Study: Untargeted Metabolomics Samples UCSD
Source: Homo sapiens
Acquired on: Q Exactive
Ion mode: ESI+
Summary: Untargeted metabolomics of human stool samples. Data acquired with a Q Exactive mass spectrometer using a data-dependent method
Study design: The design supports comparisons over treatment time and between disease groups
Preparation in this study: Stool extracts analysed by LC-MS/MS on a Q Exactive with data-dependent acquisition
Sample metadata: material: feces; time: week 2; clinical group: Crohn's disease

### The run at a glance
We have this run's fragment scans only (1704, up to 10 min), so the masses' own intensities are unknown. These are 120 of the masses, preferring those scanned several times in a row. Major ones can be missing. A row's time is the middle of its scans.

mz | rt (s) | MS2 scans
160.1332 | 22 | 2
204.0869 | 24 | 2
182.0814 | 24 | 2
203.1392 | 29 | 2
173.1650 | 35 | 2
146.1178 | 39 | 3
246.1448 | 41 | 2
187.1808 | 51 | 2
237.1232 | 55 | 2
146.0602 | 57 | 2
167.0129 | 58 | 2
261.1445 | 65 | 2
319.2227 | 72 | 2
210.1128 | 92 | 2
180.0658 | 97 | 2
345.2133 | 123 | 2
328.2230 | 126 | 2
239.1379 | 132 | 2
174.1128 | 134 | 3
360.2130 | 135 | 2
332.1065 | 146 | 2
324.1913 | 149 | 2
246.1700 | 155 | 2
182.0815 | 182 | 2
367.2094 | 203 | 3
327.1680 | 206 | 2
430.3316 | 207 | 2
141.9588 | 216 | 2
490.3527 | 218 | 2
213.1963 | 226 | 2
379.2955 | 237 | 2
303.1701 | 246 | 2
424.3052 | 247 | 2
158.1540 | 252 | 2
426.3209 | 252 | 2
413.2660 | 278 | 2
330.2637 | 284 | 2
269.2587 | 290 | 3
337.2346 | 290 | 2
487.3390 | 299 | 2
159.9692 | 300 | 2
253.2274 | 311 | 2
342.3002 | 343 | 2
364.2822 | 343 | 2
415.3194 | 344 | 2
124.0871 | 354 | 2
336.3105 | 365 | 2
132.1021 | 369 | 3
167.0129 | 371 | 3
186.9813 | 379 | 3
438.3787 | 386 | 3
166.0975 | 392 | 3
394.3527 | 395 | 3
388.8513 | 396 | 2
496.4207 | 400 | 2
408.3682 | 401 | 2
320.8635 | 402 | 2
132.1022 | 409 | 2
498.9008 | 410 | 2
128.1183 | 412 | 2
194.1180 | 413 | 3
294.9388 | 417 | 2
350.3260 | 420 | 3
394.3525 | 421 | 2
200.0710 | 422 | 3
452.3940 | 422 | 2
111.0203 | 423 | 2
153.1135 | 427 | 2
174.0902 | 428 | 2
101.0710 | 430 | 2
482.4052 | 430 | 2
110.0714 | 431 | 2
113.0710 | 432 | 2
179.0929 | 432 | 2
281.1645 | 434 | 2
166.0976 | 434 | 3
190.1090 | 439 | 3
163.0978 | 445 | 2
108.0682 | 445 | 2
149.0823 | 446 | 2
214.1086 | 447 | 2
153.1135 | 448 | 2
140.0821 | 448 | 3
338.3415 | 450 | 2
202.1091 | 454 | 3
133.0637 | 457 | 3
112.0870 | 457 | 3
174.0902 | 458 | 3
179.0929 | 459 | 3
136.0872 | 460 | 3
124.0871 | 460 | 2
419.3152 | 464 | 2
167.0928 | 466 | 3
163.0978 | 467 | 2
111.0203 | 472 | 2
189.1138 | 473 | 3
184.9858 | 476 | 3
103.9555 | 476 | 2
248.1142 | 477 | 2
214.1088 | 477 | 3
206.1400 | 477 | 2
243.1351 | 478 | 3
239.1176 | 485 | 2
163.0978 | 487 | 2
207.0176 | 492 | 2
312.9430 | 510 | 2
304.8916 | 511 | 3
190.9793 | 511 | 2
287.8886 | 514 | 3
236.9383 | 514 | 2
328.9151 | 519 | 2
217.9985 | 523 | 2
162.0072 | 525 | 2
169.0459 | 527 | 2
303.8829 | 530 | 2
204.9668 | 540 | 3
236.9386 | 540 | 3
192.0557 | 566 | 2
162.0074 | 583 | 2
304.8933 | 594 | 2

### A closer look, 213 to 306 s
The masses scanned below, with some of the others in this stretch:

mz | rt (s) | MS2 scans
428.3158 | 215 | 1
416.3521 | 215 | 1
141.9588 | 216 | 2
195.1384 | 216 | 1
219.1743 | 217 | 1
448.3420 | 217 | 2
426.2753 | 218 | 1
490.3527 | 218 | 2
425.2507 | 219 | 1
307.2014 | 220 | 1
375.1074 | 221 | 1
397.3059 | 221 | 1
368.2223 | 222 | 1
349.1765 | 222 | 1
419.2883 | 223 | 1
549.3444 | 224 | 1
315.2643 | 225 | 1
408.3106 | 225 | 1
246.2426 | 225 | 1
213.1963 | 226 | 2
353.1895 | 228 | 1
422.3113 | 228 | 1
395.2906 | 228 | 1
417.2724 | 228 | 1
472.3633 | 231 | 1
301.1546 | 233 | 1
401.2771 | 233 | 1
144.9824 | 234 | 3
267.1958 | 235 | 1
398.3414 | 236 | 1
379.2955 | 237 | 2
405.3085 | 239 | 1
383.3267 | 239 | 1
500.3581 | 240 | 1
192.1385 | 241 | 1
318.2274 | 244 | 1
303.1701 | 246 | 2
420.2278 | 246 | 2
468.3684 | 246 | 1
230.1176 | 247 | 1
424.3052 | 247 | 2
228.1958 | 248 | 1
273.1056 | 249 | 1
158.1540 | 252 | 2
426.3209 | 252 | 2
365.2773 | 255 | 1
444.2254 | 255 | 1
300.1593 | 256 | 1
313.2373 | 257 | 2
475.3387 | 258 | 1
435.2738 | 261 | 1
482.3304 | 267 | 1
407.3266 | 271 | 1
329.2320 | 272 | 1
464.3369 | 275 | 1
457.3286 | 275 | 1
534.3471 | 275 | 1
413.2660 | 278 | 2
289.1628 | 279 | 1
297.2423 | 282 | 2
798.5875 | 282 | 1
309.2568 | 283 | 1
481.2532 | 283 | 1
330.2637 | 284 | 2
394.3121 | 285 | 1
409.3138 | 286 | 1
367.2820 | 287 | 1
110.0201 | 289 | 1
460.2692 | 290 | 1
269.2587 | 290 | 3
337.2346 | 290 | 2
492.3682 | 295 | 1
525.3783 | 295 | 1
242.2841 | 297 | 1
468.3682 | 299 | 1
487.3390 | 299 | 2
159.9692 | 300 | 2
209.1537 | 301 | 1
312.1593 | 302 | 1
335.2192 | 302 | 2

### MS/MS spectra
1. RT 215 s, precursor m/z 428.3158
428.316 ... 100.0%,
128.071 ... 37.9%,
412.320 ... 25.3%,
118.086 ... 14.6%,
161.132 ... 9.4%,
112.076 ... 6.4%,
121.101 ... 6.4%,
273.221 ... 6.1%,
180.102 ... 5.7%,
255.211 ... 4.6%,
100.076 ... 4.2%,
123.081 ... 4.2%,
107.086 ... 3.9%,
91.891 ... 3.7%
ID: Ion C27H42NO3+, likely [M+H]+ of C27H41NO3; structure open. A better scan would help confirm this. (p = 0.79).
Peak assignments: 100.076 C5H10NO+ | 107.086 C8H11+ | 112.076 C6H10NO+ | 118.086 C5H12NO2+ | 121.101 C9H13+ | 123.081 C8H11O+ | 128.071 C6H10NO2+ | 161.132 C12H17+ | 180.102 C10H14NO2+ | 255.211 C19H27+ | 273.221 C19H29O+ | 428.316 precursor
Chance of each structure for C27H41NO3 [M+H]+: Cc1cnc(C(C)C2C(O)CC3C4CCC5CC(O)CCC5(C)C4CCC32C)c(O)c1 (in silico) (0.13) | none of these (0.87)

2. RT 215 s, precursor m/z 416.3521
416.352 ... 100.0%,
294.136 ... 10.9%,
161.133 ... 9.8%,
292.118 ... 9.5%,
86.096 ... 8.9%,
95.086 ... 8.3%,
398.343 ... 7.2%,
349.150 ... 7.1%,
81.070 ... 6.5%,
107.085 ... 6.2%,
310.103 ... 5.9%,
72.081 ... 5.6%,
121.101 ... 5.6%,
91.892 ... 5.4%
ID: Tentative composition C27H46NO2+. (p = 0.84). Class: Steroids and steroid derivatives.
Peak assignments: 72.081 C4H10N+ | 81.070 C6H9+ | 86.096 C5H12N+ | 95.086 C7H11+ | 107.085 C8H11+ | 121.101 C9H13+ | 161.133 C12H17+ | 398.343 C27H44NO+ | 416.352 precursor

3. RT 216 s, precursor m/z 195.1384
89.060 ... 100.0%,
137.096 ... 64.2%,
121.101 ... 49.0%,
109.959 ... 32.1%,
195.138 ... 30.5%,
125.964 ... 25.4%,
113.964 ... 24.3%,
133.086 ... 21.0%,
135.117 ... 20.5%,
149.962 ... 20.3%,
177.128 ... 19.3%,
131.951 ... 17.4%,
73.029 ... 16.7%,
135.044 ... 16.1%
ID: Ion C12H19O2+, likely [M+H]+ of C12H18O2; structure open. (p = 0.90).
Peak assignments: 73.029 C3H5O2+ | 121.101 C9H13+ | 135.117 C10H15+ | 137.096 C9H13O+ | 177.128 C12H17O+ | 195.138 precursor

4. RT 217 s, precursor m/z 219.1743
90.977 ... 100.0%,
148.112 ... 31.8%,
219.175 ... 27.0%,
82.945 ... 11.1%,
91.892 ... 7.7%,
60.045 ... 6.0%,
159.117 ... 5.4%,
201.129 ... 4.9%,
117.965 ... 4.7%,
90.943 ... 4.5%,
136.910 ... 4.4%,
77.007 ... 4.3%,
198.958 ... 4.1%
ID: The ion is C15H23O+. Another ion of the same compound would help confirm this. Some main peaks are unassigned, so the spectrum may be mixed.

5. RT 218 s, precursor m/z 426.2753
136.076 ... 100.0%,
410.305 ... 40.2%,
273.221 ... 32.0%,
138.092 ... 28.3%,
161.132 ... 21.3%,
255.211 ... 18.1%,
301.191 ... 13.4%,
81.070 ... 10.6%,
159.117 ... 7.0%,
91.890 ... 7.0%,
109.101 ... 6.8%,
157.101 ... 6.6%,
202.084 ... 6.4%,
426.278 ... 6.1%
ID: Small ions: 161.132 C12H17+, 159.117 C12H15+, 157.101 C12H13+, 138.092 C8H12NO+, 136.076 C8H10NO+, 109.101 C8H13+, 81.070 C6H9+. No formula scored well. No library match.

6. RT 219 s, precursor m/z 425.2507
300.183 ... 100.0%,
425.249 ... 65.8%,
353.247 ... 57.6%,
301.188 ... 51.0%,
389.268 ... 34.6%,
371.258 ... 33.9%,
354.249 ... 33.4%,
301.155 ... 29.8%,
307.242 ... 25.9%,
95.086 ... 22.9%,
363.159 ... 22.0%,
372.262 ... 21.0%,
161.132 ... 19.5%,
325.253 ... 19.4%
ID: Tentative composition C21H38NaO7+. Another ion of the same compound would help confirm this. Some main peaks are unassigned, so the spectrum may be mixed.

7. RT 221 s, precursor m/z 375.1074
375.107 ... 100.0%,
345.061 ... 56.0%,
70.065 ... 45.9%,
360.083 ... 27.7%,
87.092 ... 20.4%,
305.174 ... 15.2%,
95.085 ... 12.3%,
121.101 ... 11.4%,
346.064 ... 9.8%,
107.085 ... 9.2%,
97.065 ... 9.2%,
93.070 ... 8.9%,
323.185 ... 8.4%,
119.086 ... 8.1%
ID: Small ions: 121.101 C9H13+, 119.086 C9H11+, 107.085 C8H11+, 97.065 C6H9O+, 95.085 C7H11+, 93.070 C7H9+, 87.092 C4H11N2+, 70.065 C4H8N+. Candidate ion formulas, none certain: C19H24BrN2O+, score 0.09. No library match.

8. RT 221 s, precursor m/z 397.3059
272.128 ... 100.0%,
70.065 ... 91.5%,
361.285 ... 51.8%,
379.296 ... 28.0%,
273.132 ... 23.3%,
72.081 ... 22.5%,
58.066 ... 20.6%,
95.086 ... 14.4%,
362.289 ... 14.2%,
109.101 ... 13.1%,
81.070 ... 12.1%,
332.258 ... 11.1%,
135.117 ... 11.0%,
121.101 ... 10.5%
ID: Ion C22H41N2O4+, likely [M+H]+ of C22H40N2O4; structure open. (p = 0.73).
Peak assignments: 58.066 C3H8N+ | 70.065 C4H8N+ | 72.081 C4H10N+ | 81.070 C6H9+ | 95.086 C7H11+ | 109.101 C8H13+ | 121.101 C9H13+ | 135.117 C10H15+ | 332.258 C21H34NO2+ | 361.285 C22H37N2O2+ | 379.296 C22H39N2O3+

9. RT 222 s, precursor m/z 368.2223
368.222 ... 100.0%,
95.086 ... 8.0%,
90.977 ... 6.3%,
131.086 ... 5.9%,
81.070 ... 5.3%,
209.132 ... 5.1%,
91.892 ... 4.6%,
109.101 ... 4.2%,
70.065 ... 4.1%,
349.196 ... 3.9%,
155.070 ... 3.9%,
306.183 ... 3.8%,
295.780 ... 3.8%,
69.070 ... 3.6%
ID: Tentative composition C23H30NO3+.

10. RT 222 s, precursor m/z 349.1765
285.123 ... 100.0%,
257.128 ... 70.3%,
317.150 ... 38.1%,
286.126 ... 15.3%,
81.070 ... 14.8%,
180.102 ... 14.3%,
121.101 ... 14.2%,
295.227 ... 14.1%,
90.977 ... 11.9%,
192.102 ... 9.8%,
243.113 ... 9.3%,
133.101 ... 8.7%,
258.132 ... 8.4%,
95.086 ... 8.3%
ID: Tentative composition C18H25N2O5+. (p = 0.50).
Peak assignments: 81.070 C6H9+ | 95.086 C7H11+ | 121.101 C9H13+ | 133.101 C10H13+ | 180.102 C10H14NO2+ | 192.102 C11H14NO2+ | 243.113 C14H15N2O2+ | 257.128 C15H17N2O2+ | 285.123 C16H17N2O3+ | 317.150 C17H21N2O4+

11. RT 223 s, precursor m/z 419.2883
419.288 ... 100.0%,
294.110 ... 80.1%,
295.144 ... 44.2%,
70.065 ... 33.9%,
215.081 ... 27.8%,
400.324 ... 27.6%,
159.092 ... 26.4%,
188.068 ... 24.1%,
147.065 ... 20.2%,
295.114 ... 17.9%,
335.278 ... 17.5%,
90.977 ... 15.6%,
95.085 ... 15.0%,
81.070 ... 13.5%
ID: Comes out with scan 8, and together they fit one molecule, C22H40N2O4, as [M+H]+ there and [M+Na]+ here. So this ion is probably C22H40N2NaO4+.

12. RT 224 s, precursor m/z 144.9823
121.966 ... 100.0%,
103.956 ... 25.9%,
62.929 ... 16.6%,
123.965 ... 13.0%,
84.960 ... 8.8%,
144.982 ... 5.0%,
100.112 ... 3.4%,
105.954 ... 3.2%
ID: Likely inorganic or metal-containing ion. (p = 0.80)

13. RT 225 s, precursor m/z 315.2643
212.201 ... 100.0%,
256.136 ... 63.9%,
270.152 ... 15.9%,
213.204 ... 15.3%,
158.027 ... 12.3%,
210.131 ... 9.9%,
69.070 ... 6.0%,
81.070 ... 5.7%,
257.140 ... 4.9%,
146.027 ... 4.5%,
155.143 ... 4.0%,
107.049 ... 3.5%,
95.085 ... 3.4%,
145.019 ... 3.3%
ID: Tentatively 2-[3-(decanoylamino)propyl-dimethylazaniumyl]acetate, CCCCCCCCCC(=O)NCCC[N+](C)(C)CC(=O)[O-] (C17H34N2O3, [M+H]+). Some main peaks are unassigned, so the spectrum may be mixed.

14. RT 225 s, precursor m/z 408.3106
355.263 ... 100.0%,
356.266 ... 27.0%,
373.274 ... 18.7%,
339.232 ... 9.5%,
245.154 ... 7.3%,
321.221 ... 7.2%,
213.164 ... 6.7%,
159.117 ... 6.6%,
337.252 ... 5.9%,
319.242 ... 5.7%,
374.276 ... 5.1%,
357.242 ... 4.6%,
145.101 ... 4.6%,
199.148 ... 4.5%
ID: [M+NH4]+ of C24H38O4; a weak lead is 7alpha-hydroxy-3-oxo-5beta-cholan-24-oate, CC(CCC(=O)O)C1CCC2C3C(O)CC4CC(=O)CCC4(C)C3CCC12C or something close to it. (p = 0.67).
Peak assignments: 145.101 C11H13+ | 159.117 C12H15+ | 199.148 C15H19+ | 213.164 C16H21+ | 319.242 C24H31+ | 337.252 C24H33O+ | 355.263 C24H35O2+ | 373.274 C24H37O3+

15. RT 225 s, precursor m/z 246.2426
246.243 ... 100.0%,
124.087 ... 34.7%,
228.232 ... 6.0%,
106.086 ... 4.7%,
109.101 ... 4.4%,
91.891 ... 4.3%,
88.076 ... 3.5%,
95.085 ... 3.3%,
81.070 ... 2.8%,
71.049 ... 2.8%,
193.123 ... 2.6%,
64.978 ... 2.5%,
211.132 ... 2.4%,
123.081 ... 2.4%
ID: The ion is C14H32NO2+.

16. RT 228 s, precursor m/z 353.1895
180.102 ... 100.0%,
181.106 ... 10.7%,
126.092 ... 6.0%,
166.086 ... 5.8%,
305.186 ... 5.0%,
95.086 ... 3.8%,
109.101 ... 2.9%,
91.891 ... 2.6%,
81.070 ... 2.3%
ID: Small ions: 126.092 C7H12NO+. Candidate ion formulas, none certain: C18H29N2O3S+, score 0.48. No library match.

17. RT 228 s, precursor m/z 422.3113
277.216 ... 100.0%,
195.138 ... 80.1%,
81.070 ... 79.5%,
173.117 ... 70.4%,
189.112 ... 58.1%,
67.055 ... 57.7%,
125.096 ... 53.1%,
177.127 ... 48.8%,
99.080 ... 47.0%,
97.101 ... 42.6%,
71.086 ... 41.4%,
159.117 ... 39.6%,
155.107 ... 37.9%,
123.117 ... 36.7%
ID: Likely the lipid MG 18:1;O3 (C21H40O7, [M+NH4]+). (p = 0.84).
Peak assignments: 67.055 C5H7+ | 71.086 C5H11+ | 81.070 C6H9+ | 97.101 C7H13+ | 99.080 C6H11O+ | 123.117 C9H15+ | 125.096 C8H13O+ | 155.107 C9H15O2+ | 159.117 C12H15+ | 173.117 C9H17O3+ | 177.127 C12H17O+ | 189.112 C9H17O4+ | 195.138 C12H19O2+ | 277.216 C18H29O2+

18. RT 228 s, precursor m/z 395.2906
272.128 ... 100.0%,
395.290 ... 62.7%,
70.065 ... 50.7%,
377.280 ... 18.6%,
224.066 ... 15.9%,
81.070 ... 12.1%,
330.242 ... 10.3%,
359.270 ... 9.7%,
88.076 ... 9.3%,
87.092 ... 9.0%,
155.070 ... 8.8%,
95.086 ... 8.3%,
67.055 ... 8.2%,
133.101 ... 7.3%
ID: The ion is C22H39N2O4+. A better scan would help confirm this.

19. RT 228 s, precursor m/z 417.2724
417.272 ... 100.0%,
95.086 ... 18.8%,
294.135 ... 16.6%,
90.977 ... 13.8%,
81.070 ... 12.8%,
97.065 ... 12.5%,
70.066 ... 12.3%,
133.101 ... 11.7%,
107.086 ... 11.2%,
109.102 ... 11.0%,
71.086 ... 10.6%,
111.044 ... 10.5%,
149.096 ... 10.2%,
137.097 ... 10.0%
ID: Ion C22H38N2NaO4+, likely [M+Na]+ of C22H38N2O4; structure open. Another ion of the same compound would help confirm this. (p = 0.75).
Peak assignments: 70.066 C4H8N+ | 71.086 C5H11+ | 81.070 C6H9+ | 95.086 C7H11+ | 97.065 C6H9O+ | 107.086 C8H11+ | 109.102 C8H13+ | 111.044 C6H7O2+ | 133.101 C10H13+ | 137.097 C9H13O+ | 149.096 C10H13O+ | 417.272 precursor

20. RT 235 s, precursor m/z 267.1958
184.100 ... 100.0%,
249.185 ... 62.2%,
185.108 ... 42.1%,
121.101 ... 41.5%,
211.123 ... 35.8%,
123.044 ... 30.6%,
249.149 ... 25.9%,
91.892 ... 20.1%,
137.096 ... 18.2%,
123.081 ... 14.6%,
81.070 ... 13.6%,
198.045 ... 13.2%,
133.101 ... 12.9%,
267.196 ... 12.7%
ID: The ion is C16H27O3+.

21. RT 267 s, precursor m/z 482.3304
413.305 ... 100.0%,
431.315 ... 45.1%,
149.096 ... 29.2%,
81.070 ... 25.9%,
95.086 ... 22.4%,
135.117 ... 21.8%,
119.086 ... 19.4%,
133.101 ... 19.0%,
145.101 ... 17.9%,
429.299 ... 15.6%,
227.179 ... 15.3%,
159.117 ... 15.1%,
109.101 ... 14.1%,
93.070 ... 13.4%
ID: Candidate ion formulas, none certain: C27H48NO4S+, score 0.83. Top candidate: [M+H]+ of C27H47NO4S. Under C27H48NO4S+: peaks explained: 431.315 C27H43O4+, 413.305 C27H41O3+, 227.179 C17H23+, 159.117 C12H15+, 149.096 C10H13O+, 145.101 C11H13+, 135.117 C10H15+, 133.101 C10H13+, 119.086 C9H11+, 109.101 C8H13+, 95.086 C7H11+, 93.070 C7H9+, 81.070 C6H9+. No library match.

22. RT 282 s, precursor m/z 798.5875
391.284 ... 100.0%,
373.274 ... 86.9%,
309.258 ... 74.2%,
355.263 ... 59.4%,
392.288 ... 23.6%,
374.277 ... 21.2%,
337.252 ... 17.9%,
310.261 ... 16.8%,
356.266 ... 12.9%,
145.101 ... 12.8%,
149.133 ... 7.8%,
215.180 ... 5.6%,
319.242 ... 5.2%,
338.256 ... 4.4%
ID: Likely 12-Ketolithocholic acid, CC(CCC(=O)O)C1CCC2C3CCC4CC(O)CCC4(C)C3CC(=O)C12C or a close isomer (C24H38O4, [2M+NH4]+). (p = 0.75). Class: Steroids and steroid derivatives. Another ion of the same compound would help confirm this.
Peak assignments: 145.101 C11H13+ | 149.133 C11H17+ | 215.180 C16H23+ | 309.258 C23H33+ | 319.242 C24H31+ | 337.252 C24H33O+ | 355.263 C24H35O2+ | 373.274 C24H37O3+ | 391.284 C24H39O4+

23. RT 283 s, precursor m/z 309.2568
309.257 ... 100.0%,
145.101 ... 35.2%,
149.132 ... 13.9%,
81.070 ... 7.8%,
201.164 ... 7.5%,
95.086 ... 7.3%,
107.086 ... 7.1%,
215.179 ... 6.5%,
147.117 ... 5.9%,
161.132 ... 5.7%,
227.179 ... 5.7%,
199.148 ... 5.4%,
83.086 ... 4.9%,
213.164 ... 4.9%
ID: Tentative composition C23H33+. (p = 0.78).
Peak assignments: 81.070 C6H9+ | 83.086 C6H11+ | 95.086 C7H11+ | 107.086 C8H11+ | 145.101 C11H13+ | 147.117 C11H15+ | 149.132 C11H17+ | 161.132 C12H17+ | 199.148 C15H19+ | 201.164 C15H21+ | 213.164 C16H21+ | 215.179 C16H23+ | 227.179 C17H23+ | 309.257 precursor

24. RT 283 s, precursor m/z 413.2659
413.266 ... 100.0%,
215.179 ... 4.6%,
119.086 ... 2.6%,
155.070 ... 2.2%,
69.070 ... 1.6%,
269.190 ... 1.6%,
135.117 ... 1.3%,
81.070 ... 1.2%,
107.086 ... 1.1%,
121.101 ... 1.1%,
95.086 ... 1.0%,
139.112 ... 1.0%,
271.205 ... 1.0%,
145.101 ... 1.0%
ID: Tentative composition C24H38NaO4+. (p = 0.56).
Peak assignments: 69.070 C5H9+ | 81.070 C6H9+ | 95.086 C7H11+ | 107.086 C8H11+ | 119.086 C9H11+ | 121.101 C9H13+ | 135.117 C10H15+ | 139.112 C9H15O+ | 145.101 C11H13+ | 155.070 C8H11O3+ | 215.179 C16H23+ | 269.190 C19H25O+ | 271.205 C19H27O+ | 413.266 precursor
Chance of each structure for C24H38O4 [M+Na]+: 12alpha-hydroxy-3-oxo-5beta-cholan-24-oate, CC(CCC(=O)O)C1CCC2C3CCC4CC(=O)CCC4(C)C3CC(O)C12C (0.07) | CC(CCC(=O)O)C1CCC2C3CC(=O)C4CC(O)CCC4(C)C3CCC12C (0.04) | 3a,7k-chenodeoxy-cholic-acid, CC(CCC(=O)O)C1CCC2C3C(=O)CC4CC(O)CCC4(C)C3CCC12C (0.04) | none of these (0.85)

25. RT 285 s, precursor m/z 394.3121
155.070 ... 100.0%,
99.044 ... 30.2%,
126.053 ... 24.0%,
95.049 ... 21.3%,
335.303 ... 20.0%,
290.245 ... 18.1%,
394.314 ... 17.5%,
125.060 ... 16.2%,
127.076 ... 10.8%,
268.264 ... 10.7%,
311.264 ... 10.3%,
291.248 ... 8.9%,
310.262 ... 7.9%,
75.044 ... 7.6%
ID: Small ions: 155.070 C8H11O3+, 127.076 C7H11O2+, 125.060 C7H9O2+, 99.044 C5H7O2+, 95.049 C6H7O+, 75.044 C3H7O2+. No formula scored well. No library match.

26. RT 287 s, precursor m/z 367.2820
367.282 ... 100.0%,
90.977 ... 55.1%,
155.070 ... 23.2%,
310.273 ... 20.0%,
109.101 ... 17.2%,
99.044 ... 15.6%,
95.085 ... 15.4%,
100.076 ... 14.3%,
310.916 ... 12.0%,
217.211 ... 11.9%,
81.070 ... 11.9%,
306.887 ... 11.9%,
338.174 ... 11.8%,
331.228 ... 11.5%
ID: Small ions: 155.070 C8H11O3+, 109.101 C8H13+, 100.076 C5H10NO+, 99.044 C5H7O2+, 95.085 C7H11+, 81.070 C6H9+. No formula scored well. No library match.

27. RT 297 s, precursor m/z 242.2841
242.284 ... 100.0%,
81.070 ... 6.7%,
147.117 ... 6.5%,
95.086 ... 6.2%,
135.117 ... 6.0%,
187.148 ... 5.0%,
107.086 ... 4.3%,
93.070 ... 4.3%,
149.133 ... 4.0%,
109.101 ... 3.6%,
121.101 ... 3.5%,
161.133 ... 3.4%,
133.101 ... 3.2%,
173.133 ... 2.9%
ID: The ion is C16H36N+.

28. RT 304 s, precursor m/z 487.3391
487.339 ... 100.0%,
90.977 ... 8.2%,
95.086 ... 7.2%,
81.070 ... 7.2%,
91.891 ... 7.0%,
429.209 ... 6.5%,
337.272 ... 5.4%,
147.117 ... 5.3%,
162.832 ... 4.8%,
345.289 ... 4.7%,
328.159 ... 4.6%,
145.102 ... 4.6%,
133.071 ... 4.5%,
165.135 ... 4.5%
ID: The ion is C28H48NaO5+. Another ion of the same compound would help confirm this.

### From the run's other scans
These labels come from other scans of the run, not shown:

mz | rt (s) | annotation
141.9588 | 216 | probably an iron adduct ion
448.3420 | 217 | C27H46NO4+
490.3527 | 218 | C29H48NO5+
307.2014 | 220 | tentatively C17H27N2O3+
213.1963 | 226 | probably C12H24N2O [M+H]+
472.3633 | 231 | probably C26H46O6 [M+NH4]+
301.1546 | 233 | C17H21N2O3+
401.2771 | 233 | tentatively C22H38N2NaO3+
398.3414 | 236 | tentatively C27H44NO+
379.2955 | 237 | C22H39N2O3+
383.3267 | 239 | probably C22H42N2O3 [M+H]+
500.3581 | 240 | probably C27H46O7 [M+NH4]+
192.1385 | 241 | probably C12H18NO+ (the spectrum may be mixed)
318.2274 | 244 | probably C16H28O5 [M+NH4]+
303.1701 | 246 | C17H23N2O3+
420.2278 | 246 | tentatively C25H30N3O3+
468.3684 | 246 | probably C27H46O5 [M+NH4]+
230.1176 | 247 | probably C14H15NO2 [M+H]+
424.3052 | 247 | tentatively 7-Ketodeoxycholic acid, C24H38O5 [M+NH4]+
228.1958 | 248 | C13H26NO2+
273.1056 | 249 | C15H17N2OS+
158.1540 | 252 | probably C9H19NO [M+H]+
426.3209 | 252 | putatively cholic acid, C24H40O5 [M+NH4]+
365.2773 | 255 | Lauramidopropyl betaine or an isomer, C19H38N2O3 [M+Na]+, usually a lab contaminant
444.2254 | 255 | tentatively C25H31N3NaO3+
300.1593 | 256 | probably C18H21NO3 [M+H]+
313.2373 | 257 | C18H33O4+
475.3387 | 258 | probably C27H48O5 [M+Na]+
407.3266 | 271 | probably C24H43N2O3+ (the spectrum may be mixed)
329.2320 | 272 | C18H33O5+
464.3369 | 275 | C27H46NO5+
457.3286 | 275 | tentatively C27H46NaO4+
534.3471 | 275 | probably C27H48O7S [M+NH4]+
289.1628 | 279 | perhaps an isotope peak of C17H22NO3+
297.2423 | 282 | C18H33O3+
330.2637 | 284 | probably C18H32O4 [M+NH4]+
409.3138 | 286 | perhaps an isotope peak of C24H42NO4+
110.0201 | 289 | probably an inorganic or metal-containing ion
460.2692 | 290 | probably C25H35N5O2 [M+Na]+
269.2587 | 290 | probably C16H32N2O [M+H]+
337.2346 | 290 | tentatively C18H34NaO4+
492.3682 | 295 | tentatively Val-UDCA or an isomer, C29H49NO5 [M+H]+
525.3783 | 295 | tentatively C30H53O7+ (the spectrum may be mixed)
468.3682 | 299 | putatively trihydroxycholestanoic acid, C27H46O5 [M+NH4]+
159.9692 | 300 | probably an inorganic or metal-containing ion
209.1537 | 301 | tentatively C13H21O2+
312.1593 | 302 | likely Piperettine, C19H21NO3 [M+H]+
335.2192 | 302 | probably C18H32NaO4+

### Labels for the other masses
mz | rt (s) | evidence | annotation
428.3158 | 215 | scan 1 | probably C27H41NO3 [M+H]+
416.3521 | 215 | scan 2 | tentatively C27H46NO2+
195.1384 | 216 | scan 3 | probably C12H18O2 [M+H]+
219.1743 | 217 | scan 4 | probably C15H23O+ (the spectrum may be mixed)
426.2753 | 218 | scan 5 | no label
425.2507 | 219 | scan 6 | tentatively C21H38NaO7+ (the spectrum may be mixed)
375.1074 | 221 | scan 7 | no label
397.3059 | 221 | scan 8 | probably C22H40N2O4 [M+H]+
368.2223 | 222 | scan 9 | tentatively C23H30NO3+
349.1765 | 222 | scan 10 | tentatively C18H25N2O5+
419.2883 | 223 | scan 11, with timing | probably [M+Na]+ of the molecule that gives 397.3059 (C22H40N2O4)
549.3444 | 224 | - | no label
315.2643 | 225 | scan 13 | tentatively 2-[3-(decanoylamino)propyl-dimethylazaniumyl]acetate, C17H34N2O3 [M+H]+ (the spectrum may be mixed), usually a lab contaminant
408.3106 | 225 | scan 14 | tentatively 7alpha-hydroxy-3-oxo-5beta-cholan-24-oate or an isomer, C24H38O4 [M+NH4]+
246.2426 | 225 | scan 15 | probably C14H32NO2+
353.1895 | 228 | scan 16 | no label
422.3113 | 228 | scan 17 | likely MG 18:1;O3, C21H40O7 [M+NH4]+
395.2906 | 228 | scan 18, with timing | probably [M+H]+ of the molecule that gives 417.2724 (C22H38N2O4)
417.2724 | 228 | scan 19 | probably C22H38N2O4 [M+Na]+
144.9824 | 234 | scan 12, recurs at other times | probably an inorganic or metal-containing ion (perhaps background, or a peak's tail)
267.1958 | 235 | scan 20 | probably C16H27O3+
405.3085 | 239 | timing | probably [M+Na]+ of the molecule that gives 383.3267 (C22H42N2O3)
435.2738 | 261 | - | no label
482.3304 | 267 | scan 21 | no label
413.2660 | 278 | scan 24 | tentatively C24H38NaO4+
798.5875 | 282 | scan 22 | likely 12-Ketolithocholic acid or an isomer, C24H38O4 [2M+NH4]+
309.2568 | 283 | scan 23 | tentatively C23H33+
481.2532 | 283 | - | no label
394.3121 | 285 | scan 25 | no label
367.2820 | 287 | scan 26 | no label
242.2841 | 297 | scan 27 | probably C16H36N+
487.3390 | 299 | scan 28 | probably C28H48NaO5+

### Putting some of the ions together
- At 221 s, 2 masses probably come from one molecule, C22H40N2O4: 397.3059 [M+H]+ and 419.2883 [M+Na]+.
- At 228 s, 2 masses probably come from one molecule, C22H38N2O4: 417.2724 [M+Na]+ and 395.2906 [M+H]+.
- At 239 s, 2 masses probably come from one molecule, C22H42N2O3: 383.3267 [M+H]+ and 405.3085 [M+Na]+.